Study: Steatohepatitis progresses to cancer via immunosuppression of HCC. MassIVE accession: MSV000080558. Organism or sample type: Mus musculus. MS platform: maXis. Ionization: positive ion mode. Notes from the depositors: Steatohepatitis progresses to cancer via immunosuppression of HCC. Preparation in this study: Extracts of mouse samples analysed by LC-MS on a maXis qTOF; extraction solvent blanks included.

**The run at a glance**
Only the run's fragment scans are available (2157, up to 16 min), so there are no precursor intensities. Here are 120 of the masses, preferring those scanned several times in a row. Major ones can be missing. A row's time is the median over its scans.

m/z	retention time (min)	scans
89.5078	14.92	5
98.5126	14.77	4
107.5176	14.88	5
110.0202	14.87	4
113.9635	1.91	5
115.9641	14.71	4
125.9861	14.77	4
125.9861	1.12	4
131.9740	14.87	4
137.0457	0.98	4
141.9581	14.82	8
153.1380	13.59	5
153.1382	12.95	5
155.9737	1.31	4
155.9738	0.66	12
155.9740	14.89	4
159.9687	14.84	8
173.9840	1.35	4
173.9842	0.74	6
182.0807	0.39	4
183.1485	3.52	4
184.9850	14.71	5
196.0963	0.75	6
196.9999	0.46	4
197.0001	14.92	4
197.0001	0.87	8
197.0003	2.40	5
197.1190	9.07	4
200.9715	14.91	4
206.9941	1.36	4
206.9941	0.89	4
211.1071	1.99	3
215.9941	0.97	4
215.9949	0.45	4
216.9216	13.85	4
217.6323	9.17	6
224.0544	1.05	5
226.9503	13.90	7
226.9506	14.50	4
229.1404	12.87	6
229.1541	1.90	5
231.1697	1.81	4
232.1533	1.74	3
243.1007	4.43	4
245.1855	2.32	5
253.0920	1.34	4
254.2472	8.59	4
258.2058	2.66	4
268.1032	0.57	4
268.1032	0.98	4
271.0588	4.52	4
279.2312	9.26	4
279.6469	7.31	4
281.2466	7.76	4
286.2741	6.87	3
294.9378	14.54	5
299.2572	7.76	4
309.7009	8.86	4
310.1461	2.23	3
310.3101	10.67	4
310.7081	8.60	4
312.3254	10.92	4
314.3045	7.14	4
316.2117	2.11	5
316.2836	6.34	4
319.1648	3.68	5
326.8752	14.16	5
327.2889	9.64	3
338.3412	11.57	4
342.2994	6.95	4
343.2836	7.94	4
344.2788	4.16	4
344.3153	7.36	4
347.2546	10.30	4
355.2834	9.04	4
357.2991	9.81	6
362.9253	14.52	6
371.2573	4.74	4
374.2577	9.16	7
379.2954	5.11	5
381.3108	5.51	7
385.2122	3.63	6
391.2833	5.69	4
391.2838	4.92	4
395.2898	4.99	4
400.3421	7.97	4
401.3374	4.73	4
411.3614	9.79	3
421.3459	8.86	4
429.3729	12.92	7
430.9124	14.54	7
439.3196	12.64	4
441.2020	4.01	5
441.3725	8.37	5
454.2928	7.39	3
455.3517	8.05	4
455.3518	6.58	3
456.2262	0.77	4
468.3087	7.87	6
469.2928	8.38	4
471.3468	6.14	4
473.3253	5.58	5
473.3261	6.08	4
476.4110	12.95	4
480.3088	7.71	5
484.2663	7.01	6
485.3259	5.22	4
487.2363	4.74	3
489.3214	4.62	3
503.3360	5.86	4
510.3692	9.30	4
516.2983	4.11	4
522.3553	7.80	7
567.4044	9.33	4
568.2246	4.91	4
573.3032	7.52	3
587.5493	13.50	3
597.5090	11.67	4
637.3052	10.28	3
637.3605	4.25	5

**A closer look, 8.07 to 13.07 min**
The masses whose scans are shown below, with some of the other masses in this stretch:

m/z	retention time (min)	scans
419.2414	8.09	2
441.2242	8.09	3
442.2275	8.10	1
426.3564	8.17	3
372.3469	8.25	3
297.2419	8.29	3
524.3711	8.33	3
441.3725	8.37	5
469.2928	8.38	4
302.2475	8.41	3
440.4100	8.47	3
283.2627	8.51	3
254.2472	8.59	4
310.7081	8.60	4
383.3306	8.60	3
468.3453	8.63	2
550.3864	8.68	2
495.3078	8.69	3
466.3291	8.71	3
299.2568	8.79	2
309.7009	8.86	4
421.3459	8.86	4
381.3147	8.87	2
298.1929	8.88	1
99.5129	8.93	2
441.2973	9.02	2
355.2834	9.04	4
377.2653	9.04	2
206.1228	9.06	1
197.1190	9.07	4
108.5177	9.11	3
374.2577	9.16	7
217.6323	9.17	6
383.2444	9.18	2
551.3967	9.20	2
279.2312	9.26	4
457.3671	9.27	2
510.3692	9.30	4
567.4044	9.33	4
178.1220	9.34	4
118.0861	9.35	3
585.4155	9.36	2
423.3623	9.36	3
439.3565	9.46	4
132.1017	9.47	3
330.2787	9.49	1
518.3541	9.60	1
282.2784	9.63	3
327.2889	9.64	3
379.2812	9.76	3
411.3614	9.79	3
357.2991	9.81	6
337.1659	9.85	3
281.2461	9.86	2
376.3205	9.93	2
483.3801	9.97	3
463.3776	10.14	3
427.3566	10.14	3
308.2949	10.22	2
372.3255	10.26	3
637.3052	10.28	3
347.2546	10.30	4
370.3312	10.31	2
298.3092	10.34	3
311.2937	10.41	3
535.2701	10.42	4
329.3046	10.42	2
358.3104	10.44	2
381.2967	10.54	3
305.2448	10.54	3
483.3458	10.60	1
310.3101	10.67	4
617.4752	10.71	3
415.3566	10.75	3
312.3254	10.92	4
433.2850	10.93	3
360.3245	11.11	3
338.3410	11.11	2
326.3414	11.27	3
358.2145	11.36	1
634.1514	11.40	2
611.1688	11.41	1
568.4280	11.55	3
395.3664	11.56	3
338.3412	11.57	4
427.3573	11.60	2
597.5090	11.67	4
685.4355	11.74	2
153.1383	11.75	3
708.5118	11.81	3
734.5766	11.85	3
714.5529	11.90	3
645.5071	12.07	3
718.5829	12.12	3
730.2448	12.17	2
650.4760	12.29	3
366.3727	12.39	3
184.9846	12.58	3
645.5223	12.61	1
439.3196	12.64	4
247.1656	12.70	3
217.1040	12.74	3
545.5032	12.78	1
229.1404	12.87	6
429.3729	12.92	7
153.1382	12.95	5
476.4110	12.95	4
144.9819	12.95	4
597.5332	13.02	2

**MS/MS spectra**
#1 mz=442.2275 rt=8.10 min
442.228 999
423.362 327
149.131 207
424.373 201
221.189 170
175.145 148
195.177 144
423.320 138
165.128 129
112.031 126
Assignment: Best ion formula, uncertain: C24H34NaO6+. What was isolated is the M+1 isotope of that ion.

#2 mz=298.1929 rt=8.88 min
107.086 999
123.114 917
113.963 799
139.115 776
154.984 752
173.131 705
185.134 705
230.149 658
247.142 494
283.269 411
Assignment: Fragments with one fitting formula: 107.086 C8H11+. No formula scored well. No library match.

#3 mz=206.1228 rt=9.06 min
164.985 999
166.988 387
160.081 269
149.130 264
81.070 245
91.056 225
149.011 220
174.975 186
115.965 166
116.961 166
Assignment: Losses from the precursor: C2H6O to 160.081. No formula scored well. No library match.

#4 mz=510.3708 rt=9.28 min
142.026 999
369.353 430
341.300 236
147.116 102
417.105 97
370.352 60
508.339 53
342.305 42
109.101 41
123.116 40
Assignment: [M+H]+ of C29H52NO4P; a weak lead is CC(C)CCCC(C)C1CCC2C3CC=C4CC(OP(=O)(O)OCCN)CCC4(C)C3CCC12C or something close to it. Class: Steroids and steroid derivatives.
Annotated peaks: m/z 147.116 C11H15+; m/z 142.026 C2H9NO4P+; m/z 109.101 C8H13+
Possible structures for C29H52NO4P [M+H]+ (probability): CC(C)CCCC(C)C1CCC2C3CC=C4CC(OP(=O)(O)OCCN)CCC4(C)C3CCC12C: 14%; not listed: 86%

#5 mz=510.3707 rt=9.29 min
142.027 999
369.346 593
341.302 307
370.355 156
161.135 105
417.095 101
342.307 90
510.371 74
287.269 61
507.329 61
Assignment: The ion is C29H53NO4P+. A better scan would help confirm this.

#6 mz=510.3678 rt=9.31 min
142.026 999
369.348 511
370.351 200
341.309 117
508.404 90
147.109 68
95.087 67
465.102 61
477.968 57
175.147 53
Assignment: Losses from the precursor: C2H8NO4P to 369.348. No formula scored well. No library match.

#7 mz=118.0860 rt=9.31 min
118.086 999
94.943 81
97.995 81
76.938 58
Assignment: The ion is C5H12NO2+.

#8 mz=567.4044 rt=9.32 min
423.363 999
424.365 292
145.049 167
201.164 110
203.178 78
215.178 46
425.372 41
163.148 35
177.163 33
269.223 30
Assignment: Best ion formula, uncertain: C36H55O5+. Class: Prenol lipids.
Annotated peaks: m/z 423.363 C30H47O+; m/z 215.178 C16H23+; m/z 201.164 C15H21+; m/z 145.049 C6H9O4+
Possible structures for C36H56O6 [M+H-H2O]+ (probability): CC1=C(O)C(=O)CC(OC2CC(C)(C)CC3C4=CCC5C6(C)CCC(O)C(C)(CO)C6CCC5(C)C4(C)CCC23C)O1: 14%; not listed: 86%

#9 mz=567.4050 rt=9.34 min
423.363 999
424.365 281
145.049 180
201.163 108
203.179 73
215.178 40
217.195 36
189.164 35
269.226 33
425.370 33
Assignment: Best ion formula, uncertain: C36H55O5+. Class: Prenol lipids.
Annotated peaks: m/z 423.363 C30H47O+; m/z 203.179 C15H23+; m/z 201.163 C15H21+; m/z 145.049 C6H9O4+
Possible structures for C36H56O6 [M+H-H2O]+ (probability): CC1=C(O)C(=O)CC(OC2CC(C)(C)CC3C4=CCC5C6(C)CCC(O)C(C)(CO)C6CCC5(C)C4(C)CCC23C)O1: 14%; not listed: 86%

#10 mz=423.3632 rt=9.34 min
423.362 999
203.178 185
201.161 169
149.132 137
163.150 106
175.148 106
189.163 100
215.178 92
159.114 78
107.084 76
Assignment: The ion is C30H47O+. A better scan would help confirm this.

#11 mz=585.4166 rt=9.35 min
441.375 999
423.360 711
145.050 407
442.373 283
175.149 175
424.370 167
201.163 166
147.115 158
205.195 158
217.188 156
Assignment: Best ion formula, uncertain: C36H57O6+. A better scan would help confirm this.

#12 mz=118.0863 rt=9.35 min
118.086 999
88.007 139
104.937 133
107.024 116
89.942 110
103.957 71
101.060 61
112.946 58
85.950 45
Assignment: Best ion formula, uncertain: C5H12NO2+.

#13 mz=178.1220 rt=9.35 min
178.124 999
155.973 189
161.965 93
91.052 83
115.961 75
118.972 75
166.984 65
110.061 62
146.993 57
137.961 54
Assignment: Best ion formula, uncertain: C11H16NO+.

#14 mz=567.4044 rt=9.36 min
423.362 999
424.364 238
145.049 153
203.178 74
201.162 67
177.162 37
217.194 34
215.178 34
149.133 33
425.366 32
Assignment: Best ion formula, uncertain: C36H55O5+. Class: Prenol lipids.
Annotated peaks: m/z 423.362 C30H47O+; m/z 203.178 C15H23+; m/z 145.049 C6H9O4+
Possible structures for C36H56O6 [M+H-H2O]+ (probability): CC1=C(O)C(=O)CC(OC2CC(C)(C)CC3C4=CCC5C6(C)CCC(O)C(C)(CO)C6CCC5(C)C4(C)CCC23C)O1: 14%; not listed: 86%

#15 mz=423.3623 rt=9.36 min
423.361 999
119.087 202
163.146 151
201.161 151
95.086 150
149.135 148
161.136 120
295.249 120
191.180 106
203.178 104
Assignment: Fragments with one fitting formula: 95.086 C7H11+. No formula scored well. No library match.

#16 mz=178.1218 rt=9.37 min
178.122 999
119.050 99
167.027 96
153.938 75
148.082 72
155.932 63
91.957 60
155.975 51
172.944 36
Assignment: Best ion formula, uncertain: C11H16NO+. A better scan would help confirm this.

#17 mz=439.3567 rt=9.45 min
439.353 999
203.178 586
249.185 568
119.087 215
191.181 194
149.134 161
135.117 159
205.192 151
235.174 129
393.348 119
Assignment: Fragments with one fitting formula: 135.117 C10H15+. No formula scored well. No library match.

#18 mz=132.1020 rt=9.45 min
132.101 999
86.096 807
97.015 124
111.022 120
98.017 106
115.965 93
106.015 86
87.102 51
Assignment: [M+H]+ of C6H13NO2; a weak lead is Leucine, CC(C)CC(N)C(=O)O or something close to it. Class: Carboxylic acids and derivatives. A better scan would help confirm this.
Annotated peaks: m/z 132.101 precursor; m/z 86.096 C5H12N+ (loss of CH2O2)

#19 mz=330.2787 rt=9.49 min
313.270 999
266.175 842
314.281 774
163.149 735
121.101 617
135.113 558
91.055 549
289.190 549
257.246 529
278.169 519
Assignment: Fragments with one fitting formula: 121.101 C9H13+. No formula scored well. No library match.

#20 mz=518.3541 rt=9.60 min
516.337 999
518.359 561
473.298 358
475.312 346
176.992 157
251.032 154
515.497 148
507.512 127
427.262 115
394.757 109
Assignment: Best ion formula, uncertain: C25H54NNaO6P+. Another ion of the same compound would help confirm this.

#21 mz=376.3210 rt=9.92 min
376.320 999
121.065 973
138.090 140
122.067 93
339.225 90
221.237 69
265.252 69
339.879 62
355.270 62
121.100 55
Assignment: The ion is C24H42NO2+.
Annotated peaks: m/z 376.320 precursor; m/z 265.252 C18H33O+; m/z 121.065 C8H9O+

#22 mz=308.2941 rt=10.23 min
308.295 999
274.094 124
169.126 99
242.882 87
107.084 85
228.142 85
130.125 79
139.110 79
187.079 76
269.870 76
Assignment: Best ion formula, uncertain: C20H38NO+. A better scan would help confirm this.

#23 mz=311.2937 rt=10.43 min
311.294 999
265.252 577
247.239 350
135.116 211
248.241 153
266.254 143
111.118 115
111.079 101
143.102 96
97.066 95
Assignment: Ion C20H39O2+, likely [M+H]+ of C20H38O2; structure open.

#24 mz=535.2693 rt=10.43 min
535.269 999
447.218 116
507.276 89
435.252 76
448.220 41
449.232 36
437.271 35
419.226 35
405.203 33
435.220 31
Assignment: Best ion formula, uncertain: C33H35N4O3+. Class: Tetrapyrroles and derivatives.
Annotated peaks: m/z 535.269 precursor; m/z 507.276 C32H35N4O2+ (loss of CO); m/z 449.232 C29H29N4O+ (loss of C4H6O2); m/z 447.218 C29H27N4O+ (loss of C4H8O2); m/z 437.271 C29H33N4+ (loss of C4H2O3); m/z 435.252 C29H31N4+; m/z 435.220 C30H29NO2+•; m/z 405.203 C24H27N3O3+•

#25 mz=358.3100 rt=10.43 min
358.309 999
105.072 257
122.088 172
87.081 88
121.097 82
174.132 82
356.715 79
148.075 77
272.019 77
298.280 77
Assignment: Best ion formula, uncertain: C24H40NO+. A better scan would help confirm this.

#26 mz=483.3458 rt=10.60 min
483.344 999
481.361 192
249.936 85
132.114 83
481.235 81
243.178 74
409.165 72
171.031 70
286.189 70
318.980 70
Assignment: Fragments with one fitting formula: 132.114 C5H14N3O+. No formula scored well. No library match.

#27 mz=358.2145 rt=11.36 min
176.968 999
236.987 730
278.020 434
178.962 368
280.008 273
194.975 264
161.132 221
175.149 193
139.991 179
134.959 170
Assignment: Fragments with one fitting formula: 161.132 C12H17+. No formula scored well. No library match.

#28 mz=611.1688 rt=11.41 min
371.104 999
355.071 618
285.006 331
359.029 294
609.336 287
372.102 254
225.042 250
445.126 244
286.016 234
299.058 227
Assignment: No formula scored well. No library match.

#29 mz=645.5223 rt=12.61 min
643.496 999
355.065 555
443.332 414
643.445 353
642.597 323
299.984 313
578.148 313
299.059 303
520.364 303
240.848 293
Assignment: No formula scored well. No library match.

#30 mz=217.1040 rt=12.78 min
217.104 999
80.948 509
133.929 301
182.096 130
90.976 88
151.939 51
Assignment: Reads as inorganic or metal-containing ion. A better scan would help confirm this.

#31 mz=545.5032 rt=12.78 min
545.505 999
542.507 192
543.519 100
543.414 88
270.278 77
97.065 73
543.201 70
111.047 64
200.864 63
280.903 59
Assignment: Fragments with one fitting formula: 97.065 C6H9O+. No formula scored well. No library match.

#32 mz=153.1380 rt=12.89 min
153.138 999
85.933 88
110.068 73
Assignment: Best ion formula, uncertain: C9H17N2+. A better scan would help confirm this.

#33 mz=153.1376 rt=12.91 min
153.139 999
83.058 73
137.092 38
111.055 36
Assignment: Best ion formula, uncertain: C9H17N2+. A better scan would help confirm this.

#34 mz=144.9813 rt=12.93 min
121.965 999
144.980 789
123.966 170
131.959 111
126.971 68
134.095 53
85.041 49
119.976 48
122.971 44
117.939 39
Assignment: Reads as inorganic or metal-containing ion.

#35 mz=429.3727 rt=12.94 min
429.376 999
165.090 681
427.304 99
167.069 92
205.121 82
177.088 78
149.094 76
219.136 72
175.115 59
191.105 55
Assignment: Formula candidates: C29H49O2+ 0.22. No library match.

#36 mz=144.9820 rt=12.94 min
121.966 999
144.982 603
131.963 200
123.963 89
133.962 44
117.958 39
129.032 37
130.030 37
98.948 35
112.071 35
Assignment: Reads as inorganic or metal-containing ion.

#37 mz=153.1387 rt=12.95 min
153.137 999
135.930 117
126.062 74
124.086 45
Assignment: Best ion formula, uncertain: C9H17N2+. A better scan would help confirm this.

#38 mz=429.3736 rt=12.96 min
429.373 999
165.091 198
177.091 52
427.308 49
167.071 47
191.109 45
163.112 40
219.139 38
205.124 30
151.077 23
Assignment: The ion is C29H49O2+. A better scan would help confirm this.
Annotated peaks: m/z 429.373 precursor; m/z 177.091 C11H13O2+; m/z 165.091 C10H13O2+; m/z 163.112 C11H15O+

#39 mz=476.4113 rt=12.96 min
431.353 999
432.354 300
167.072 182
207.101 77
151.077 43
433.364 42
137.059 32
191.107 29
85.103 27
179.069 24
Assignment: Best ion formula, uncertain: C30H54NO3+. A better scan would help confirm this.
Annotated peaks: m/z 431.353 C28H47O3+ (loss of C2H7N); m/z 207.101 C12H15O3+

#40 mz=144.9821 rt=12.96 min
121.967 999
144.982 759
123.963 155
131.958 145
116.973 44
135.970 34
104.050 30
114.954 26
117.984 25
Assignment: Reads as inorganic or metal-containing ion.

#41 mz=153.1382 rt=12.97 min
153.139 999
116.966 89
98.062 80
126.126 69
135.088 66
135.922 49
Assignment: Best ion formula, uncertain: C9H17N2+.

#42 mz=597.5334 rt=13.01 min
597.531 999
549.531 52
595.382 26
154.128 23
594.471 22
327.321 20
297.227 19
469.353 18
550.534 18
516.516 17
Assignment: Losses from the precursor: CH4S to 549.531. No formula scored well. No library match.

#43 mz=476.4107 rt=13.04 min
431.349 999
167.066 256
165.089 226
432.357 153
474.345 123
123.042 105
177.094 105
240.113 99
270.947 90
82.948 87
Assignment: Best ion formula, uncertain: C30H54NO3+. A better scan would help confirm this.
Annotated peaks: m/z 431.349 C28H47O3+ (loss of C2H7N)

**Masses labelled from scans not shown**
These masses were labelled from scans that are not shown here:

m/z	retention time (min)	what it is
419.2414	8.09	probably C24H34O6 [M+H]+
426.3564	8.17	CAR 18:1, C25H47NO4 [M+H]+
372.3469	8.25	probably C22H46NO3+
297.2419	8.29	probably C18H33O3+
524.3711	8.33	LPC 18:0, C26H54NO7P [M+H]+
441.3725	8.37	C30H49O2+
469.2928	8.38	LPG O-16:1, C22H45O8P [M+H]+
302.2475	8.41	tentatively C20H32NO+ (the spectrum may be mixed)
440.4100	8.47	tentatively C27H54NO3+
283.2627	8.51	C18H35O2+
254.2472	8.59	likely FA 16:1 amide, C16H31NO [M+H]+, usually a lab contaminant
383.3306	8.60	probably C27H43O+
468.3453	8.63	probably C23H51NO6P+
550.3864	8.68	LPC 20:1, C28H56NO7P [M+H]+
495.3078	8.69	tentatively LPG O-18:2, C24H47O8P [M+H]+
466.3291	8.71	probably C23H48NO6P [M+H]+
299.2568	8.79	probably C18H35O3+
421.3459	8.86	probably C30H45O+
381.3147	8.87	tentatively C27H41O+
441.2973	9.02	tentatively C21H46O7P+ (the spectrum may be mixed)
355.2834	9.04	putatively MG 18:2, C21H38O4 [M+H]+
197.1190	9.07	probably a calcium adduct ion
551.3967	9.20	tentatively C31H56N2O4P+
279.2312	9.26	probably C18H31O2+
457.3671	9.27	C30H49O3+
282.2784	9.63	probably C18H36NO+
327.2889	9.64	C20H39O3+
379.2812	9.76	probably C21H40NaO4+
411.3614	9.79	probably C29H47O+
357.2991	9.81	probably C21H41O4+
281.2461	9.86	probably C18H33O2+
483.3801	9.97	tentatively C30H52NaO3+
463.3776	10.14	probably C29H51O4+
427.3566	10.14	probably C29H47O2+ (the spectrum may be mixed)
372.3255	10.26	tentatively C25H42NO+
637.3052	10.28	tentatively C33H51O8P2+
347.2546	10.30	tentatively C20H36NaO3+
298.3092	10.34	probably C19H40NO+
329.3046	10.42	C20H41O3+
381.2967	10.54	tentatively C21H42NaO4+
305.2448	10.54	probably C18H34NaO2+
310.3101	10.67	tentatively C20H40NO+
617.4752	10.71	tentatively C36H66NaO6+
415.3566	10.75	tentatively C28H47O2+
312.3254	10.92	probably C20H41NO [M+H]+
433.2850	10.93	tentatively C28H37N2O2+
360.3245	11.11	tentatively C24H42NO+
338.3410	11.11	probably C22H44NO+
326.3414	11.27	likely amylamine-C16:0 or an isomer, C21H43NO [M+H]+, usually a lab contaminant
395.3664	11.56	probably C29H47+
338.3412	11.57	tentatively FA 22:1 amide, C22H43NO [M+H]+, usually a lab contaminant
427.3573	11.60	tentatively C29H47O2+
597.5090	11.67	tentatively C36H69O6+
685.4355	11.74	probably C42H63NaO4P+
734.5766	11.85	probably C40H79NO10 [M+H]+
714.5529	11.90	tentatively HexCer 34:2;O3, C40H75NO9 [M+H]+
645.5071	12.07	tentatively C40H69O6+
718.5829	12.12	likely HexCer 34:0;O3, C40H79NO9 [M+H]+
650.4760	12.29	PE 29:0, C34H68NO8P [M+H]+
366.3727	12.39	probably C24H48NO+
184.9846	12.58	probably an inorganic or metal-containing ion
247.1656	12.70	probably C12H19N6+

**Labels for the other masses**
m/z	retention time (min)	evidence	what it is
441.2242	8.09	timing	probably [M+Na]+ of the molecule that gives 419.2414 (C24H34O6)
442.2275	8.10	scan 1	perhaps an isotope peak of C24H34NaO6+
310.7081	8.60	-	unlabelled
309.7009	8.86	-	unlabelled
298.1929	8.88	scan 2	unlabelled
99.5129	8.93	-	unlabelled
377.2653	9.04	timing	probably [M+Na]+ of the molecule that gives 355.2834 (putatively MG 18:2)
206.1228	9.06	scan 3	unlabelled
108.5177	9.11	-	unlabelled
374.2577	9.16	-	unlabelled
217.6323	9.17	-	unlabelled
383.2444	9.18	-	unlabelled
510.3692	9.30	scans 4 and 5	tentatively CC(C)CCCC(C)C1CCC2C3CC=C4CC(OP(=O)(O)OCCN)CCC4(C)C3CCC12C or an isomer, C29H52NO4P [M+H]+
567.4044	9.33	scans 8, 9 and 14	tentatively C36H55O5+
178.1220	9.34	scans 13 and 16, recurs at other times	tentatively C11H16NO+ (perhaps background, or a peak's tail)
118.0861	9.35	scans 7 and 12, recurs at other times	probably C5H12NO2+ (perhaps background, or a peak's tail)
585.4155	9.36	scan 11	tentatively C36H57O6+
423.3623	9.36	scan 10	probably C30H47O+
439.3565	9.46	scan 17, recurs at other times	unlabelled (perhaps background, or a peak's tail)
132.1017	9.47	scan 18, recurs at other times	tentatively Leucine or an isomer, C6H13NO2 [M+H]+ (perhaps background, or a peak's tail)
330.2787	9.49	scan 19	unlabelled
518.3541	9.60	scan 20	tentatively C25H54NNaO6P+
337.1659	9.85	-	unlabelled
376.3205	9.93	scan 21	C24H42NO2+
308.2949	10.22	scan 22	tentatively C20H38NO+
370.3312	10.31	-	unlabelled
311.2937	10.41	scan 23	probably C20H38O2 [M+H]+
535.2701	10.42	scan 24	tentatively C33H35N4O3+
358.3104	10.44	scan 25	tentatively C24H40NO+
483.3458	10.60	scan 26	unlabelled
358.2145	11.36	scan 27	unlabelled
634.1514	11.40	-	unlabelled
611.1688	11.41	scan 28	unlabelled
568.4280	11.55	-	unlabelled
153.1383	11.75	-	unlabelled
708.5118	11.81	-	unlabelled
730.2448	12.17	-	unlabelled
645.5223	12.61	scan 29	unlabelled
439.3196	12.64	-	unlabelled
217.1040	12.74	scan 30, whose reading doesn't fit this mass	unlabelled
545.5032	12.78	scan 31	unlabelled
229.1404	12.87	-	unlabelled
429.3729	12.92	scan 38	probably C29H49O2+
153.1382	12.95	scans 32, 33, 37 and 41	tentatively C9H17N2+
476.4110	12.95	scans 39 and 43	tentatively C30H54NO3+
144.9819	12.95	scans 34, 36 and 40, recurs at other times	probably an inorganic or metal-containing ion (perhaps background, or a peak's tail)
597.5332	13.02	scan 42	unlabelled

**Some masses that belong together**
- At 8.09 min, 2 masses probably come from one molecule, C24H34O6: 419.2414 [M+H]+ and 441.2242 [M+Na]+.
- At 9.04 min, 2 masses probably come from one molecule, putatively MG 18:2 (C21H38O4): 355.2834 [M+H]+ and 377.2653 [M+Na]+.